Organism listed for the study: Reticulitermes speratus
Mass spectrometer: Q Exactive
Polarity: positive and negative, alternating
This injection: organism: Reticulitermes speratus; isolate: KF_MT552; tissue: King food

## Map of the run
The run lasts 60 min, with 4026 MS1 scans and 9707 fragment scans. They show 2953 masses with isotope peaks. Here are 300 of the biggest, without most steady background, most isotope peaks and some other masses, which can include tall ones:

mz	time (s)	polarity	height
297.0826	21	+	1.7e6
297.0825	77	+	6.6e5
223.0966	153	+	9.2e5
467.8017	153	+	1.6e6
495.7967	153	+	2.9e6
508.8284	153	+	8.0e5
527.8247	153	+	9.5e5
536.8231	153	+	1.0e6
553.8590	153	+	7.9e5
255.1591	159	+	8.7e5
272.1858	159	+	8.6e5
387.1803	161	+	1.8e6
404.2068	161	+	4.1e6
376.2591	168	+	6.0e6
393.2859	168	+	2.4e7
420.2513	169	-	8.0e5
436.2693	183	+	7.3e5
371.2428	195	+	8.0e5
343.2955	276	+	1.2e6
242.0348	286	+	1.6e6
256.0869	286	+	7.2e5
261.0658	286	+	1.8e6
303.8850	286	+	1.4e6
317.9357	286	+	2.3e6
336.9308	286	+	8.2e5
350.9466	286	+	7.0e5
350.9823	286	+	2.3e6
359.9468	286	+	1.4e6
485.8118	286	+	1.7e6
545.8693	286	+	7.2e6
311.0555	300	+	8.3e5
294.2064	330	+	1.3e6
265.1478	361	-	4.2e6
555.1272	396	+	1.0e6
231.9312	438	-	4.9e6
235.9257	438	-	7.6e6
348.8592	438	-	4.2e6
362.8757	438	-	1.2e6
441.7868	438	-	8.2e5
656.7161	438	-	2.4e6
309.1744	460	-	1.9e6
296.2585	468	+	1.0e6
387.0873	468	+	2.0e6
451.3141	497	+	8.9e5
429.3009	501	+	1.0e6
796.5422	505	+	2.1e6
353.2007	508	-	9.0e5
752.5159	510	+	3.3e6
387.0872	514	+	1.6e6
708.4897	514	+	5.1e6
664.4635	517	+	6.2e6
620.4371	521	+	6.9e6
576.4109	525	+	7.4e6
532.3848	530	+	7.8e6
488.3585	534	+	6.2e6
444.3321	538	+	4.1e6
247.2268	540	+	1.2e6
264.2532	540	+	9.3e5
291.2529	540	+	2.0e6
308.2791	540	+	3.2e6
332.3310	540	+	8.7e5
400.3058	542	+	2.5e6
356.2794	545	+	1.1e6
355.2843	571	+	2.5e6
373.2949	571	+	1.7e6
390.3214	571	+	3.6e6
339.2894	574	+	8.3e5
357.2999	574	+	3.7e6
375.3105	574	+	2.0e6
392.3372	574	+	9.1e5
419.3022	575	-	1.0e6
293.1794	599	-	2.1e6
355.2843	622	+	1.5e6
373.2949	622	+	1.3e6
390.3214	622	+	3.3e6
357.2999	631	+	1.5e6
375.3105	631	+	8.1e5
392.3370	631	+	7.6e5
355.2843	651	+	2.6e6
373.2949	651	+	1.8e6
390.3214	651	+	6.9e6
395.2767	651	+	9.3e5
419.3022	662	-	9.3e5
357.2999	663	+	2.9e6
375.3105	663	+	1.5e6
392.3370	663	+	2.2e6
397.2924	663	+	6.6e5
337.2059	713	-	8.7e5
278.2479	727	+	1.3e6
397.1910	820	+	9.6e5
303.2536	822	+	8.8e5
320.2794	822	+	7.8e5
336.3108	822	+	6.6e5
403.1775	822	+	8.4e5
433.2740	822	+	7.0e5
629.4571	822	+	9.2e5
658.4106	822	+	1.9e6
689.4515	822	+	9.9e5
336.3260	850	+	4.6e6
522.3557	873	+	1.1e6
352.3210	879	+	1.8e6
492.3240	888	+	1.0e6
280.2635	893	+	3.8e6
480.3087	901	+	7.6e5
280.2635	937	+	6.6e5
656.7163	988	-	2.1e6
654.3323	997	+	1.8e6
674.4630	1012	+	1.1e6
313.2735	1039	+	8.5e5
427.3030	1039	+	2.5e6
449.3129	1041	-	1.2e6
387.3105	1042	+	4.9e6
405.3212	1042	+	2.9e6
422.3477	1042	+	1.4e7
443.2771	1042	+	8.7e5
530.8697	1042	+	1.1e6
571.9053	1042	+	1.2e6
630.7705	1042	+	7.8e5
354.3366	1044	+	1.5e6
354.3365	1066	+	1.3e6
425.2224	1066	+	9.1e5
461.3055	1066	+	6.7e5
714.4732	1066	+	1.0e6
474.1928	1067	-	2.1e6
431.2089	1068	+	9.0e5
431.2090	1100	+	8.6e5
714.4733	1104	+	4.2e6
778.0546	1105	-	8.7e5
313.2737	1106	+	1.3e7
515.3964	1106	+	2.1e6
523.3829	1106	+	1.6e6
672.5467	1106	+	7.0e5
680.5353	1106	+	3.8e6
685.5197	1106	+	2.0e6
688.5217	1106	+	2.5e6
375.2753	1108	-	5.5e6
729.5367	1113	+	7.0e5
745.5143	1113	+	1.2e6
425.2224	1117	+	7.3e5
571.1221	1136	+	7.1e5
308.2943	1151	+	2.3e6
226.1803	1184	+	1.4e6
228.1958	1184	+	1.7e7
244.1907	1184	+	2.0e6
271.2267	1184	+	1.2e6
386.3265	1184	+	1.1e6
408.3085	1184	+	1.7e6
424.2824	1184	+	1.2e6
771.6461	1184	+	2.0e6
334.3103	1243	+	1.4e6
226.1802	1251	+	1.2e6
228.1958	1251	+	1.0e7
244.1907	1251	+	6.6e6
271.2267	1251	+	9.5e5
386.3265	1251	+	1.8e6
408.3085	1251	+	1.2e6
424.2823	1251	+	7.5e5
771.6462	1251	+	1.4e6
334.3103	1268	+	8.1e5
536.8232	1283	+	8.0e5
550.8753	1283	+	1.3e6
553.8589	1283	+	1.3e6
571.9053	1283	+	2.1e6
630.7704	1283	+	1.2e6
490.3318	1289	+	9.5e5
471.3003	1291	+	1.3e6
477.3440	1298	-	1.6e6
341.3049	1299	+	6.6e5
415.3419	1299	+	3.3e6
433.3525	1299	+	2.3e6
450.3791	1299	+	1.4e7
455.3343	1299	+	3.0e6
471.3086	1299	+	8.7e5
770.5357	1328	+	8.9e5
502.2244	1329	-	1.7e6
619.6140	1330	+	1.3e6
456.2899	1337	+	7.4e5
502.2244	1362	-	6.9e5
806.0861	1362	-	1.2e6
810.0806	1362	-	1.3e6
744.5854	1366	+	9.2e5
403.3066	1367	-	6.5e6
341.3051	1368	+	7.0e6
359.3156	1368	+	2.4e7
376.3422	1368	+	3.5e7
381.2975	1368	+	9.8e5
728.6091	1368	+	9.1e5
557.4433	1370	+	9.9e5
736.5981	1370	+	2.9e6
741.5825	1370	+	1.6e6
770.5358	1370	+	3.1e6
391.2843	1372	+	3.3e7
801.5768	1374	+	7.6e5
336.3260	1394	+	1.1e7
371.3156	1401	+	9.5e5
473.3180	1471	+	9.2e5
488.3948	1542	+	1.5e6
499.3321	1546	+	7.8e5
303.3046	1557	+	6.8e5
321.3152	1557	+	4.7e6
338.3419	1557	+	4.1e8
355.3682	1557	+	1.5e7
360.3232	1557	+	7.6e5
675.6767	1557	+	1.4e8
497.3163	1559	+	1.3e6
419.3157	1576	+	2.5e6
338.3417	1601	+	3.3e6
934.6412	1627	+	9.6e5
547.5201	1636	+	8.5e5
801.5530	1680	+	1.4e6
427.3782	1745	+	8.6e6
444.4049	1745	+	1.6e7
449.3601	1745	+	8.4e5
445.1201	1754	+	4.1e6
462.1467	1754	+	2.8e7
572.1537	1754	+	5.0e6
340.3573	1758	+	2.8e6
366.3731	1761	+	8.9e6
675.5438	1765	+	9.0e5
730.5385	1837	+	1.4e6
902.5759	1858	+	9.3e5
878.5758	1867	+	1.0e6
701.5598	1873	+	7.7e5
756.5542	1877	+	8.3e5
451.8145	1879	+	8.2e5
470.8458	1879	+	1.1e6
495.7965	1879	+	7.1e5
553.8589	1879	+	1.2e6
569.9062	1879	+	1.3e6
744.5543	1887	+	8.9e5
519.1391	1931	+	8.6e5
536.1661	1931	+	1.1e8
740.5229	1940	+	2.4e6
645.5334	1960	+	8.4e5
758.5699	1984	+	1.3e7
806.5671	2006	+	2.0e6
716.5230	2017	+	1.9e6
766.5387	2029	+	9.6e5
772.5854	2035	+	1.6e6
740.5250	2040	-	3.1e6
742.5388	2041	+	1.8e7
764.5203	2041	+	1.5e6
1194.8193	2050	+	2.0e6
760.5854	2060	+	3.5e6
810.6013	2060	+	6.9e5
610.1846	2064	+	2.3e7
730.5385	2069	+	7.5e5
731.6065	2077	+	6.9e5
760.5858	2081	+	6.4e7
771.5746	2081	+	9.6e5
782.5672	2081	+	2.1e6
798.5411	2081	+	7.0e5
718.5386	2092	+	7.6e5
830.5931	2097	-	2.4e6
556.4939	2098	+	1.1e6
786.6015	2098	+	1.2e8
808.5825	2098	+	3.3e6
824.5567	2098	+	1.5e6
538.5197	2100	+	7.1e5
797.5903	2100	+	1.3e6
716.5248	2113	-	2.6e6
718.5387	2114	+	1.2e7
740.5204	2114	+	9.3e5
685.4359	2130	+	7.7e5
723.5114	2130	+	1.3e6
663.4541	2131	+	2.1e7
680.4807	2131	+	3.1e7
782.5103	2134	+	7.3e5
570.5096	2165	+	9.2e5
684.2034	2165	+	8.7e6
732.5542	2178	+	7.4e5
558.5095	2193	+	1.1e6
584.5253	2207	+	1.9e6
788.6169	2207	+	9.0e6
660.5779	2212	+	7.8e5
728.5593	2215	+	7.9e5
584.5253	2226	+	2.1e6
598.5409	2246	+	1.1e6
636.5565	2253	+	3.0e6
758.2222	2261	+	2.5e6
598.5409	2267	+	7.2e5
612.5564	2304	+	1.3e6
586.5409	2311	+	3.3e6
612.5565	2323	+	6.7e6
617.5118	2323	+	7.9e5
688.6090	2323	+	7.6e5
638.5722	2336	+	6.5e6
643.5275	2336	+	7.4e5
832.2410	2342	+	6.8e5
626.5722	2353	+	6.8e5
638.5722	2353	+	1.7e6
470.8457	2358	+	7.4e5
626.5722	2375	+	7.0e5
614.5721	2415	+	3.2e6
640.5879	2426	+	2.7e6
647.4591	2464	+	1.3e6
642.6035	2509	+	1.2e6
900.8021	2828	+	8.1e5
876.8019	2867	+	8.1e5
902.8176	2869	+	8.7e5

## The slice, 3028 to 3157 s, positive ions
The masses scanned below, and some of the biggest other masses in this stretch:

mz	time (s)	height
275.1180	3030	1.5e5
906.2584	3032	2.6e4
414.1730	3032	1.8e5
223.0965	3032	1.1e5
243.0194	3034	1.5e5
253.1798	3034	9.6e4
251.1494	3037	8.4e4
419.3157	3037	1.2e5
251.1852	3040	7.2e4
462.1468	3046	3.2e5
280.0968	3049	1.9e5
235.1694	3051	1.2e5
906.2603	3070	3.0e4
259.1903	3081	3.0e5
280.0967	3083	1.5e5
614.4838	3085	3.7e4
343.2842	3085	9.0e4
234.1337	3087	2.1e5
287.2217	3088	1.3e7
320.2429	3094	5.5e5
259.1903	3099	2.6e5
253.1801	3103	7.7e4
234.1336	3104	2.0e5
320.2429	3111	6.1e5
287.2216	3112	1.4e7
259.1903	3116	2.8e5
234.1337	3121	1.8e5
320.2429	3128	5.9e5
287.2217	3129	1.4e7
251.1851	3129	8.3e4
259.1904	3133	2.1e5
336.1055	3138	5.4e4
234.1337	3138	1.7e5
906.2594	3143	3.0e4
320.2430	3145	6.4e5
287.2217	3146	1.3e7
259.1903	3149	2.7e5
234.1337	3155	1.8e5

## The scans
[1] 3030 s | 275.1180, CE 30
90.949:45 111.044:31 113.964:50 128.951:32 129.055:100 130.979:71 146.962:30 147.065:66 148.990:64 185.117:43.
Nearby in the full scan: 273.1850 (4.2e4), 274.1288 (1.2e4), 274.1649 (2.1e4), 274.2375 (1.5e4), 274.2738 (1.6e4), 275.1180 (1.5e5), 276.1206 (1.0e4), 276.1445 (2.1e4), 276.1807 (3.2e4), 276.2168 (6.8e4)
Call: Likely iron adduct ion: FeC11H25NO3+. Estimated probability 0.91.

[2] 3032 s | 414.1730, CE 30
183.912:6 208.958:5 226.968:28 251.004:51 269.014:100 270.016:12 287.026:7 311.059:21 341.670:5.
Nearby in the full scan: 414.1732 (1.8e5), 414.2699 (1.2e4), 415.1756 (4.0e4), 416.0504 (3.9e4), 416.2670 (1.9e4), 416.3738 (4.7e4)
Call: Likely iron adduct ion: FeC16H38O6S+. Estimated probability 0.77.

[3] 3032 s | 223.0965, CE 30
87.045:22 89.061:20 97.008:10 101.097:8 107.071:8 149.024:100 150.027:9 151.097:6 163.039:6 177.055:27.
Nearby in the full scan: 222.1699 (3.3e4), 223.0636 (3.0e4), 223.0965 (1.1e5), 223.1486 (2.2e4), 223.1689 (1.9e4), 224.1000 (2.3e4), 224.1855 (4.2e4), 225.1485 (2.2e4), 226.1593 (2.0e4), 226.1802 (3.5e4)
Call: [M+H]+ of C12H14O4, probably Diethyl phthalate, CCOC(=O)c1ccccc1C(=O)OCC. Estimated probability 0.85. Likely class: Benzene and substituted derivatives.
Chance of each structure for C12H14O4 [M+H]+: Diethyl phthalate, CCOC(=O)c1ccccc1C(=O)OCC, p=0.85; something else, p=0.15
Peaks: m/z 87.045 C4H7O2+; m/z 89.061 C4H9O2+; m/z 107.071 C4H11O3+; m/z 149.024 C8H5O3+ (C4H10O lost); m/z 163.039 C9H7O3+ (C3H8O lost); m/z 177.055 C10H9O3+ (C2H6O lost)

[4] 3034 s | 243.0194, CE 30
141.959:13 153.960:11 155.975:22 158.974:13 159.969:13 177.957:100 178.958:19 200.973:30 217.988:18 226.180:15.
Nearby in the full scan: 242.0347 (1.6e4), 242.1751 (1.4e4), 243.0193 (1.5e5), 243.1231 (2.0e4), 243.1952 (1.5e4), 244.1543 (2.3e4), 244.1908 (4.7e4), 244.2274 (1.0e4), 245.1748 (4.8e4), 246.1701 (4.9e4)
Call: Likely inorganic or metal-containing ion. Estimated probability 0.80.

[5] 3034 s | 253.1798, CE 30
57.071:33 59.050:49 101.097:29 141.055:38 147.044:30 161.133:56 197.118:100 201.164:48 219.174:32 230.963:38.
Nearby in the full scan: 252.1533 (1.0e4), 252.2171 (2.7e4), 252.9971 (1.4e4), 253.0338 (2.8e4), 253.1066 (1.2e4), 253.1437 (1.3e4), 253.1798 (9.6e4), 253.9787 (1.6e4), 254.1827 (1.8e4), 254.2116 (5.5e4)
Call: Likely formula C15H24O3 ([M+H]+, ion C15H25O3+). Estimated probability 0.89.
Peaks: m/z 57.071 C4H9+; m/z 59.050 C3H7O+; m/z 101.097 C6H13O+; m/z 141.055 C7H9O3+; m/z 161.133 C12H17+ (C3H8O3 lost); m/z 197.118 C11H17O3+ (C4H8 lost)

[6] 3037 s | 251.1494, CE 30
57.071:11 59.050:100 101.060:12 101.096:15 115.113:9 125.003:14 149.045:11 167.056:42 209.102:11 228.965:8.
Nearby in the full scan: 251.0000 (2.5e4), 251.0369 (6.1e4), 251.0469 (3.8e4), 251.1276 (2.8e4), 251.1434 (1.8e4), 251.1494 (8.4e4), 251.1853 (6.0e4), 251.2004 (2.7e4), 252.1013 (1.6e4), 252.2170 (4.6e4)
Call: Not annotated. The spectrum may be mixed.

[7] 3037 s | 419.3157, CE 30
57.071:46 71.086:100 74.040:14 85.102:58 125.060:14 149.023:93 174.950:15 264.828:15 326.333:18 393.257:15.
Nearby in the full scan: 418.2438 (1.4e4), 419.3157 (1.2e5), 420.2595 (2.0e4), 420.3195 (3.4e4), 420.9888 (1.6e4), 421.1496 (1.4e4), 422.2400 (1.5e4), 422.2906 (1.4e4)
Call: Likely formula C26H42O4 ([M+H]+, ion C26H43O4+). Estimated probability 0.94. Likely class: Benzene and substituted derivatives.
Peaks: m/z 57.071 C4H9+; m/z 71.086 C5H11+; m/z 85.102 C6H13+; m/z 125.060 C7H9O2+; m/z 149.023 C8H5O3+

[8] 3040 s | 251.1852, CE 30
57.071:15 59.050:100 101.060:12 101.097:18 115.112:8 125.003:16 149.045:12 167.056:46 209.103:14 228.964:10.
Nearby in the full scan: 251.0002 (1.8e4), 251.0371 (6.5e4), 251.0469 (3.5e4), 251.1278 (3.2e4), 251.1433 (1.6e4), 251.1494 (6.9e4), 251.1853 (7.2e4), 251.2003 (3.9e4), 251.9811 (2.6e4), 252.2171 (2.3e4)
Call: Likely formula C12H26O5 ([M+H]+, ion C12H27O5+). Estimated probability 0.93.
Peaks: m/z 57.071 C4H9+; m/z 59.050 C3H7O+; m/z 101.060 C5H9O2+; m/z 101.097 C6H13O+; m/z 115.112 C7H15O+

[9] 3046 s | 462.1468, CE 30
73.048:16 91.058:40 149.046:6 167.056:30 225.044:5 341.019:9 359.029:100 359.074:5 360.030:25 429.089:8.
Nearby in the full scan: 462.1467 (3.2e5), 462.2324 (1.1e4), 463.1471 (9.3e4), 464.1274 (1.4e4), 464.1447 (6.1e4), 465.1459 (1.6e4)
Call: Likely siloxane background ion. Estimated probability 0.95.

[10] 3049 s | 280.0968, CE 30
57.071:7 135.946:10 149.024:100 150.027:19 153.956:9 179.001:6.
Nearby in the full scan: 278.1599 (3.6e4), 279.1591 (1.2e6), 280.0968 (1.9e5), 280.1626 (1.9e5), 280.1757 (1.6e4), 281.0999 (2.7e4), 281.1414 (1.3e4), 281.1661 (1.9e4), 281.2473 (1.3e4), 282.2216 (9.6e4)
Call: Tentative formulas, best first: C17H14NO3+, score 0.67. The first would be C17H13NO3 as [M+H]+. The spectrum may be mixed.

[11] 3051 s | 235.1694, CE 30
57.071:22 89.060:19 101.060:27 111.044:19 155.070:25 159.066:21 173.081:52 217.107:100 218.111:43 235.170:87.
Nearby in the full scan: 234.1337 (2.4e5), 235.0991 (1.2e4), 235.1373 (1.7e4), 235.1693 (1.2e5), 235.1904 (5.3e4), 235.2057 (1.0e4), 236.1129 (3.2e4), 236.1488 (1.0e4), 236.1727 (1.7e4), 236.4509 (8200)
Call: Ion formula probably C15H23O2+. This spectrum alone may not be enough to confirm it. Some main peaks are unassigned, so the spectrum may be mixed.

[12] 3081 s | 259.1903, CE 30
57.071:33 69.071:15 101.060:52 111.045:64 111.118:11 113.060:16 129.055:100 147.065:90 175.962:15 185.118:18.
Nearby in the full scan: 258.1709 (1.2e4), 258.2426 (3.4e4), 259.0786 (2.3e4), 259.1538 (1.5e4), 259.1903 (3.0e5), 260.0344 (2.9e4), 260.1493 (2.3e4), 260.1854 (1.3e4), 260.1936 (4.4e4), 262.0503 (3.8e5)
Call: Likely formula C14H26O4 ([M+H]+, ion C14H27O4+). Estimated probability 1.00. Likely class: Fatty Acyls.
Chance of each structure for C14H26O4 [M+H]+: Diisobutyl adipate, CC(C)COC(=O)CCCCC(=O)OCC(C)C, p=0.49; dibutyladipate, CCCCOC(=O)CCCCC(=O)OCCCC, p=0.13; something else, p=0.38
Peaks: m/z 57.071 C4H9+; m/z 69.071 C5H9+; m/z 101.060 C5H9O2+; m/z 111.045 C6H7O2+; m/z 111.118 C8H15+; m/z 113.060 C6H9O2+; m/z 129.055 C6H9O3+; m/z 147.065 C6H11O4+; m/z 185.118 C10H17O3+ (C4H10O lost)

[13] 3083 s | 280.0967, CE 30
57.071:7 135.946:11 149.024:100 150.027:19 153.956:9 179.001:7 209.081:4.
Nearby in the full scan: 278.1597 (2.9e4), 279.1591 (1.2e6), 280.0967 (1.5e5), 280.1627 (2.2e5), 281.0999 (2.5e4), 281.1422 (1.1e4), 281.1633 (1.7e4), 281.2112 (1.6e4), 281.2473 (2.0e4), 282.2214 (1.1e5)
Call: Tentative formulas, best first: C17H14NO3+, score 0.54. The first would be C17H13NO3 as [M+H]+. The spectrum may be mixed.

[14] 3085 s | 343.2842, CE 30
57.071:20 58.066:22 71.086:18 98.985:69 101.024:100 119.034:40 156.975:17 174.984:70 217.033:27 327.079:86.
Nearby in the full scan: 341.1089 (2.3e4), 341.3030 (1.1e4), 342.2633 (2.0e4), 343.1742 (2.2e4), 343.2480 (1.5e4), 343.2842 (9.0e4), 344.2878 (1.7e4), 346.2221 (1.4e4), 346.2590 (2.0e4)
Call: Unassigned.

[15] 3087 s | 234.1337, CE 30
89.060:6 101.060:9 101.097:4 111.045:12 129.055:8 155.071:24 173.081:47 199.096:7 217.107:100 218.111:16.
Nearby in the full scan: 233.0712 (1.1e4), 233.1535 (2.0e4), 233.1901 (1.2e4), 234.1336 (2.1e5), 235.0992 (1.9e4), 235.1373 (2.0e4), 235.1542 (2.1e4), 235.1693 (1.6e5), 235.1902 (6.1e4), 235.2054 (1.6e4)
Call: The ion is C10H20NO5+. Estimated probability 1.00.
Peaks: m/z 89.060 C4H9O2+; m/z 101.060 C5H9O2+; m/z 101.097 C6H13O+; m/z 111.045 C6H7O2+; m/z 129.055 C6H9O3+; m/z 155.071 C8H11O3+; m/z 173.081 C8H13O4+ (C2H7NO lost); m/z 199.096 C10H15O4+ (H2O + NH3 lost); m/z 217.107 C10H17O5+ (NH3 lost)

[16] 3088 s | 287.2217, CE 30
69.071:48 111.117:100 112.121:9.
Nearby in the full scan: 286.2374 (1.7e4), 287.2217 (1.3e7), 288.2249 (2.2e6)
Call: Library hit: 2,2,4-Trimethyl-1,3-pentadienol diisobutyrate; C16H30O4; [M+H]+; CC(C)C(=O)OCC(C)(C)C(OC(=O)C(C)C)C(C)C. (Organic acids and derivatives / Carboxylic acids and derivatives).
Peaks: m/z 69.071 C5H9+; m/z 111.117 C8H15+

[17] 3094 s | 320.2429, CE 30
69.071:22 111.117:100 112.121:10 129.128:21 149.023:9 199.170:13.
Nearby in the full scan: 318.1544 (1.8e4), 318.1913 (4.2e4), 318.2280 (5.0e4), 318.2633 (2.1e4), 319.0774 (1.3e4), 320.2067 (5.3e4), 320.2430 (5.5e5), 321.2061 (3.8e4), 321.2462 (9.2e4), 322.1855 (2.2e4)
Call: Likely formula C16H30O5 ([M+NH4]+, ion C16H34NO5+). Estimated probability 0.96.
Peaks: m/z 69.071 C5H9+; m/z 111.117 C8H15+; m/z 129.128 C8H17O+; m/z 199.170 C12H23O2+

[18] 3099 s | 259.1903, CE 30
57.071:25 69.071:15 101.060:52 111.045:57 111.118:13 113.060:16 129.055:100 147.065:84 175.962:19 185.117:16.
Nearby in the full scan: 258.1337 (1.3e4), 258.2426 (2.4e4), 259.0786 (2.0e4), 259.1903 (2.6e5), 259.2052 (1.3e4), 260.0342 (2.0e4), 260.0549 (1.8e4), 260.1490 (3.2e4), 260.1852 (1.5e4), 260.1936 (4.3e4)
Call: Likely formula C14H26O4 ([M+H]+, ion C14H27O4+). Estimated probability 0.99. Likely class: Fatty Acyls.
Chance of each structure for C14H26O4 [M+H]+: Diisobutyl adipate, CC(C)COC(=O)CCCCC(=O)OCC(C)C, p=0.49; dibutyladipate, CCCCOC(=O)CCCCC(=O)OCCCC, p=0.13; something else, p=0.38
Peaks: m/z 57.071 C4H9+; m/z 69.071 C5H9+; m/z 101.060 C5H9O2+; m/z 111.045 C6H7O2+; m/z 111.118 C8H15+; m/z 113.060 C6H9O2+; m/z 129.055 C6H9O3+; m/z 147.065 C6H11O4+; m/z 185.117 C10H17O3+ (C4H10O lost)

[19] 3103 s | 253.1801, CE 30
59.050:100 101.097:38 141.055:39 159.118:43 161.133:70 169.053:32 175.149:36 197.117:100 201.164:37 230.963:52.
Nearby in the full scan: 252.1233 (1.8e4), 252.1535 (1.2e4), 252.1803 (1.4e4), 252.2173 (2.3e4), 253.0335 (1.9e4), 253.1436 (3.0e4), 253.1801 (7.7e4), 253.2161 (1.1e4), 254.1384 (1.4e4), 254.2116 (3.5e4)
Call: Likely formula C15H24O3 ([M+H]+, ion C15H25O3+). Estimated probability 0.89.
Peaks: m/z 59.050 C3H7O+; m/z 101.097 C6H13O+; m/z 141.055 C7H9O3+; m/z 159.118 C12H15+; m/z 161.133 C12H17+ (C3H8O3 lost); m/z 175.149 C13H19+ (C2H6O3 lost); m/z 197.117 C11H17O3+ (C4H8 lost)

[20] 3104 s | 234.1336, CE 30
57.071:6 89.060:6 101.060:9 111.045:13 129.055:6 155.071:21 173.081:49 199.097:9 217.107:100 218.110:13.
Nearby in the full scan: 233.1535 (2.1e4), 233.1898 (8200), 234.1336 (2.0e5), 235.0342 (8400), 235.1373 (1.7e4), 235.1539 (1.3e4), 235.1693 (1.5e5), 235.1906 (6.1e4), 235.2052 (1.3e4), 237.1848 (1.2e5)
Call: The ion is C10H20NO5+. Estimated probability 1.00.
Peaks: m/z 57.071 C4H9+; m/z 89.060 C4H9O2+; m/z 101.060 C5H9O2+; m/z 111.045 C6H7O2+; m/z 129.055 C6H9O3+; m/z 155.071 C8H11O3+; m/z 173.081 C8H13O4+ (C2H7NO lost); m/z 199.097 C10H15O4+ (H2O + NH3 lost); m/z 217.107 C10H17O5+ (NH3 lost)

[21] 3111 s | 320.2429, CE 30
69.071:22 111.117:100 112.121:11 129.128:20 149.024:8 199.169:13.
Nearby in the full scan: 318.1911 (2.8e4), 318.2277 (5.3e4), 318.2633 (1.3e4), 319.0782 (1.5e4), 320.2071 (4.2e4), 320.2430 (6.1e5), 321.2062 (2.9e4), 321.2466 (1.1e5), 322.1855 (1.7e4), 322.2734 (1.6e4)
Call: Likely formula C16H30O5 ([M+NH4]+, ion C16H34NO5+). Estimated probability 0.96.
Peaks: m/z 69.071 C5H9+; m/z 111.117 C8H15+; m/z 129.128 C8H17O+; m/z 199.169 C12H23O2+

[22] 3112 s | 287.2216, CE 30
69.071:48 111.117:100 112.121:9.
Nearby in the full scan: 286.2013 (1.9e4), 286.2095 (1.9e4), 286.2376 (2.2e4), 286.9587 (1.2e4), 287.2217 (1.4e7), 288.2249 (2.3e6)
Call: [M+H]+, C16H30O4, CC(C)C(=O)OCC(C)(C)C(OC(=O)C(C)C)C(C)C, 2,2,4-Trimethyl-1,3-pentadienol diisobutyrate [level 2]. Compound class: Carboxylic acids and derivatives.
Peaks: m/z 69.071 C5H9+; m/z 111.117 C8H15+

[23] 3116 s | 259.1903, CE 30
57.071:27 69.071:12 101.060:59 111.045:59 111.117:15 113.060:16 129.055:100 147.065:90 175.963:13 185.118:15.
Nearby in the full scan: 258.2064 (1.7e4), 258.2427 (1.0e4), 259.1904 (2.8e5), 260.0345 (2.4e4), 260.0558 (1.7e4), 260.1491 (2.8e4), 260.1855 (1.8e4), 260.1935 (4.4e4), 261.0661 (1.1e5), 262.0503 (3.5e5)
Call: Likely formula C14H26O4 ([M+H]+, ion C14H27O4+). Estimated probability 0.99. Likely class: Fatty Acyls.
Chance of each structure for C14H26O4 [M+H]+: Diisobutyl adipate, CC(C)COC(=O)CCCCC(=O)OCC(C)C, p=0.49; dibutyladipate, CCCCOC(=O)CCCCC(=O)OCCCC, p=0.13; something else, p=0.38
Peaks: m/z 57.071 C4H9+; m/z 69.071 C5H9+; m/z 101.060 C5H9O2+; m/z 111.045 C6H7O2+; m/z 111.117 C8H15+; m/z 113.060 C6H9O2+; m/z 129.055 C6H9O3+; m/z 147.065 C6H11O4+; m/z 185.118 C10H17O3+ (C4H10O lost)

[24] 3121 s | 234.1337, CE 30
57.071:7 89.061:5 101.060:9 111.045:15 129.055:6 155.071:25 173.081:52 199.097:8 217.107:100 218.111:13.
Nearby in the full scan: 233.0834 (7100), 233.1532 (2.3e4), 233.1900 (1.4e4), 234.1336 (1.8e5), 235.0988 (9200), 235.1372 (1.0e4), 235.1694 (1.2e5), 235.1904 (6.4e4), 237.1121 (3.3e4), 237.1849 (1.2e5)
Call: The ion is C10H20NO5+. Estimated probability 1.00.
Peaks: m/z 57.071 C4H9+; m/z 89.061 C4H9O2+; m/z 101.060 C5H9O2+; m/z 111.045 C6H7O2+; m/z 129.055 C6H9O3+; m/z 155.071 C8H11O3+; m/z 173.081 C8H13O4+ (C2H7NO lost); m/z 199.097 C10H15O4+ (H2O + NH3 lost); m/z 217.107 C10H17O5+ (NH3 lost)

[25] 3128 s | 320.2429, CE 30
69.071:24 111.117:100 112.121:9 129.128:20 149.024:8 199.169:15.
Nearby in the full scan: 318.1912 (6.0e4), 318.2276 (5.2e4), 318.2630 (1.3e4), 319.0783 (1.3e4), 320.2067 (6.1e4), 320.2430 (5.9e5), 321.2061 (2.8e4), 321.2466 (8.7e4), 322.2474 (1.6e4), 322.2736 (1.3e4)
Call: Likely formula C16H30O5 ([M+NH4]+, ion C16H34NO5+). Estimated probability 0.96.
Peaks: m/z 69.071 C5H9+; m/z 111.117 C8H15+; m/z 129.128 C8H17O+; m/z 199.169 C12H23O2+

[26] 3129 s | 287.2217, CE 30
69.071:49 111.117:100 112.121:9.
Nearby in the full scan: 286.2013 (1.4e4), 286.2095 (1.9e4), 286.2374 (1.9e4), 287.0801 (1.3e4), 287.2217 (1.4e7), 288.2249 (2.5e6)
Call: Best structure, with high confidence: 2,2,4-Trimethyl-1,3-pentadienol diisobutyrate, CC(C)C(=O)OCC(C)(C)C(OC(=O)C(C)C)C(C)C (C16H30O4, [M+H]+). Estimated probability 0.93. Likely class: Carboxylic acids and derivatives.
Chance of each structure for C16H30O4 [M+H]+: 2,2,4-Trimethyl-1,3-pentadienol diisobutyrate, CC(C)C(=O)OCC(C)(C)C(OC(=O)C(C)C)C(C)C, p=0.93; something else, p=0.07
Peaks: m/z 69.071 C5H9+; m/z 111.117 C8H15+

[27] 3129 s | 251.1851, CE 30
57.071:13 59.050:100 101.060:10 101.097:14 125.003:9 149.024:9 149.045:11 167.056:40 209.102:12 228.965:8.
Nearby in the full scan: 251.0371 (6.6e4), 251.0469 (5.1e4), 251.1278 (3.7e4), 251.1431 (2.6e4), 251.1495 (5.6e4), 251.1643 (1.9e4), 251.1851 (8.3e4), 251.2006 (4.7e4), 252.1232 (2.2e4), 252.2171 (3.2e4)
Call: Likely formula C12H26O5 ([M+H]+, ion C12H27O5+). Estimated probability 0.93.
Peaks: m/z 57.071 C4H9+; m/z 59.050 C3H7O+; m/z 101.060 C5H9O2+; m/z 101.097 C6H13O+

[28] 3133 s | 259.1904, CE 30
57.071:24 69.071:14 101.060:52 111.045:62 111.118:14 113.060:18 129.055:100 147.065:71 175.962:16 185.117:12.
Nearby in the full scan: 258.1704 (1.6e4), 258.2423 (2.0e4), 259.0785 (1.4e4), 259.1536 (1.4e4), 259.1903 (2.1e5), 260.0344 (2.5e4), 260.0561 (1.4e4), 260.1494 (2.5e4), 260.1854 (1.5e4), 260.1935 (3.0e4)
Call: Likely formula C14H26O4 ([M+H]+, ion C14H27O4+). Estimated probability 0.99. Likely class: Fatty Acyls.
Chance of each structure for C14H26O4 [M+H]+: Diisobutyl adipate, CC(C)COC(=O)CCCCC(=O)OCC(C)C, p=0.49; dibutyladipate, CCCCOC(=O)CCCCC(=O)OCCCC, p=0.13; something else, p=0.38
Peaks: m/z 57.071 C4H9+; m/z 69.071 C5H9+; m/z 101.060 C5H9O2+; m/z 111.045 C6H7O2+; m/z 111.118 C8H15+; m/z 113.060 C6H9O2+; m/z 129.055 C6H9O3+; m/z 147.065 C6H11O4+; m/z 185.117 C10H17O3+ (C4H10O lost)

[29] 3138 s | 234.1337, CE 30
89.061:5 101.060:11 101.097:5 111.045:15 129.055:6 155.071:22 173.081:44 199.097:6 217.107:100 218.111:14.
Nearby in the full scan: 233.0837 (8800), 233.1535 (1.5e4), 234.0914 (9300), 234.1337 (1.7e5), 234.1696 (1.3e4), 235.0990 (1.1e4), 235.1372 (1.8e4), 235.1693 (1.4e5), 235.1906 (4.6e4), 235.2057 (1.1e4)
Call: The ion is C10H20NO5+. Estimated probability 1.00.
Peaks: m/z 89.061 C4H9O2+; m/z 101.060 C5H9O2+; m/z 101.097 C6H13O+; m/z 111.045 C6H7O2+; m/z 129.055 C6H9O3+; m/z 155.071 C8H11O3+; m/z 173.081 C8H13O4+ (C2H7NO lost); m/z 199.097 C10H15O4+ (H2O + NH3 lost); m/z 217.107 C10H17O5+ (NH3 lost)

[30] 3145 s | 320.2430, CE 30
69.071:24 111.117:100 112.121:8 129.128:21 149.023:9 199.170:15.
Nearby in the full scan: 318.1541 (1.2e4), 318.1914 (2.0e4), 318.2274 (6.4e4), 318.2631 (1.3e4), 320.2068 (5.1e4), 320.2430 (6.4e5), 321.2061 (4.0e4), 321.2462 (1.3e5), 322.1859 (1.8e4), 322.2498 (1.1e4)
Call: Likely formula C16H30O5 ([M+NH4]+, ion C16H34NO5+). Estimated probability 0.96.
Peaks: m/z 69.071 C5H9+; m/z 111.117 C8H15+; m/z 129.128 C8H17O+; m/z 199.170 C12H23O2+

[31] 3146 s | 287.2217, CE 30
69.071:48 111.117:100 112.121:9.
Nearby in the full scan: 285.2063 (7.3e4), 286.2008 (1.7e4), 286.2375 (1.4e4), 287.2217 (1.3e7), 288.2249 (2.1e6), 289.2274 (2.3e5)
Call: Best structure, with high confidence: 2,2,4-Trimethyl-1,3-pentadienol diisobutyrate, CC(C)C(=O)OCC(C)(C)C(OC(=O)C(C)C)C(C)C (C16H30O4, [M+H]+). Estimated probability 0.93. Likely class: Carboxylic acids and derivatives.
Chance of each structure for C16H30O4 [M+H]+: 2,2,4-Trimethyl-1,3-pentadienol diisobutyrate, CC(C)C(=O)OCC(C)(C)C(OC(=O)C(C)C)C(C)C, p=0.93; something else, p=0.07
Peaks: m/z 69.071 C5H9+; m/z 111.117 C8H15+

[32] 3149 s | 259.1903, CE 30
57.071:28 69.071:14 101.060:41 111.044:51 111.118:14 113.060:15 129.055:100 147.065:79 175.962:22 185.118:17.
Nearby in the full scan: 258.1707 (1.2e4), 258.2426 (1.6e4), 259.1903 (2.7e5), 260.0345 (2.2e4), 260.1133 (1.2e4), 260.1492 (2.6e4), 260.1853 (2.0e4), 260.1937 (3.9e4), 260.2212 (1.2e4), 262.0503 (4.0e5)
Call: Likely formula C14H26O4 ([M+H]+, ion C14H27O4+). Estimated probability 0.95. Likely class: Fatty Acyls.
Peaks: m/z 57.071 C4H9+; m/z 69.071 C5H9+; m/z 101.060 C5H9O2+; m/z 111.044 C6H7O2+; m/z 111.118 C8H15+; m/z 113.060 C6H9O2+; m/z 129.055 C6H9O3+; m/z 147.065 C6H11O4+; m/z 185.118 C10H17O3+ (C4H10O lost)

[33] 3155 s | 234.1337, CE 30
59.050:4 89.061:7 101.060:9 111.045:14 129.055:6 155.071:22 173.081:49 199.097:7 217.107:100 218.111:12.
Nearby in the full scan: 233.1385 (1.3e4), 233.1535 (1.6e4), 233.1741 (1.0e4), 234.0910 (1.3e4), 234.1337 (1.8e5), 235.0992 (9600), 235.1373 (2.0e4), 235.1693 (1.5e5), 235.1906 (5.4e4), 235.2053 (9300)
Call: The ion is C10H20NO5+. Estimated probability 1.00.
Peaks: m/z 59.050 C3H7O+; m/z 89.061 C4H9O2+; m/z 101.060 C5H9O2+; m/z 111.045 C6H7O2+; m/z 129.055 C6H9O3+; m/z 155.071 C8H11O3+; m/z 173.081 C8H13O4+ (C2H7NO lost); m/z 199.097 C10H15O4+ (H2O + NH3 lost); m/z 217.107 C10H17O5+ (NH3 lost)

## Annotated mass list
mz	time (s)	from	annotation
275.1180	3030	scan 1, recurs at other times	probably an iron adduct ion (perhaps background, or a peak's tail)
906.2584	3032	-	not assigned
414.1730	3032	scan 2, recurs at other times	probably an iron adduct ion (perhaps background, or a peak's tail)
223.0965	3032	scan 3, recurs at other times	likely Diethyl phthalate, C12H14O4 [M+H]+, usually a lab contaminant (perhaps background, or a peak's tail)
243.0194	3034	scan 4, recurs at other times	probably an inorganic or metal-containing ion (perhaps background, or a peak's tail)
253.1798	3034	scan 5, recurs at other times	probably C15H24O3 [M+H]+ (perhaps background, or a peak's tail)
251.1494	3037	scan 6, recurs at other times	not assigned (perhaps background, or a peak's tail)
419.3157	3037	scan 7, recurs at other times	probably C26H42O4 [M+H]+ (perhaps background, or a peak's tail)
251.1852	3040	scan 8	probably C12H26O5 [M+H]+
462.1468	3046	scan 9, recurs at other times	probably a siloxane background ion (perhaps background, or a peak's tail)
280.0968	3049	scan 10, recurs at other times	not assigned (perhaps background, or a peak's tail)
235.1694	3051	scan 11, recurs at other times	tentatively C15H23O2+ (the spectrum may be mixed) (perhaps background, or a peak's tail)
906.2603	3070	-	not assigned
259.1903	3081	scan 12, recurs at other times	probably C14H26O4 [M+H]+ (perhaps background, or a peak's tail)
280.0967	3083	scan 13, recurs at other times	not assigned (perhaps background, or a peak's tail)
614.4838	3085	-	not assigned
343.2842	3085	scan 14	not assigned
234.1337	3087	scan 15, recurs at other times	C10H20NO5+ (perhaps background, or a peak's tail)
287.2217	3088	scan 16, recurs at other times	putatively 2,2,4-Trimethyl-1,3-pentadienol diisobutyrate, C16H30O4 [M+H]+, usually a lab contaminant (perhaps background, or a peak's tail)
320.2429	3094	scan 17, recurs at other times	probably C16H30O5 [M+NH4]+ (perhaps background, or a peak's tail)
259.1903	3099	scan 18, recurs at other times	probably C14H26O4 [M+H]+ (perhaps background, or a peak's tail)
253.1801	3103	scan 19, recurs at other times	probably C15H24O3 [M+H]+ (perhaps background, or a peak's tail)
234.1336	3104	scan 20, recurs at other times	C10H20NO5+ (perhaps background, or a peak's tail)
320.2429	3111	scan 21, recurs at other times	probably C16H30O5 [M+NH4]+ (perhaps background, or a peak's tail)
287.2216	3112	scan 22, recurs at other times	putatively 2,2,4-Trimethyl-1,3-pentadienol diisobutyrate, C16H30O4 [M+H]+, usually a lab contaminant (perhaps background, or a peak's tail)
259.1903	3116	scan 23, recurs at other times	probably C14H26O4 [M+H]+ (perhaps background, or a peak's tail)
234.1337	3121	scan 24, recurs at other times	C10H20NO5+ (perhaps background, or a peak's tail)
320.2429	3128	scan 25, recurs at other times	probably C16H30O5 [M+NH4]+ (perhaps background, or a peak's tail)
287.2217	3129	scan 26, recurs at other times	2,2,4-Trimethyl-1,3-pentadienol diisobutyrate, C16H30O4 [M+H]+, usually a lab contaminant (perhaps background, or a peak's tail)
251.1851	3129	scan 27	probably C12H26O5 [M+H]+
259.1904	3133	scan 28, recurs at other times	probably C14H26O4 [M+H]+ (perhaps background, or a peak's tail)
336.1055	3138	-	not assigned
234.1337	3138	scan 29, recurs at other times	C10H20NO5+ (perhaps background, or a peak's tail)
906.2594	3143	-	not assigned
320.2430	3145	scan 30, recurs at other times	probably C16H30O5 [M+NH4]+ (perhaps background, or a peak's tail)
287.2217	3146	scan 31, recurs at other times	2,2,4-Trimethyl-1,3-pentadienol diisobutyrate, C16H30O4 [M+H]+, usually a lab contaminant (perhaps background, or a peak's tail)
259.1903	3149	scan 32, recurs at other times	probably C14H26O4 [M+H]+ (perhaps background, or a peak's tail)
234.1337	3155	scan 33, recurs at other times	C10H20NO5+ (perhaps background, or a peak's tail)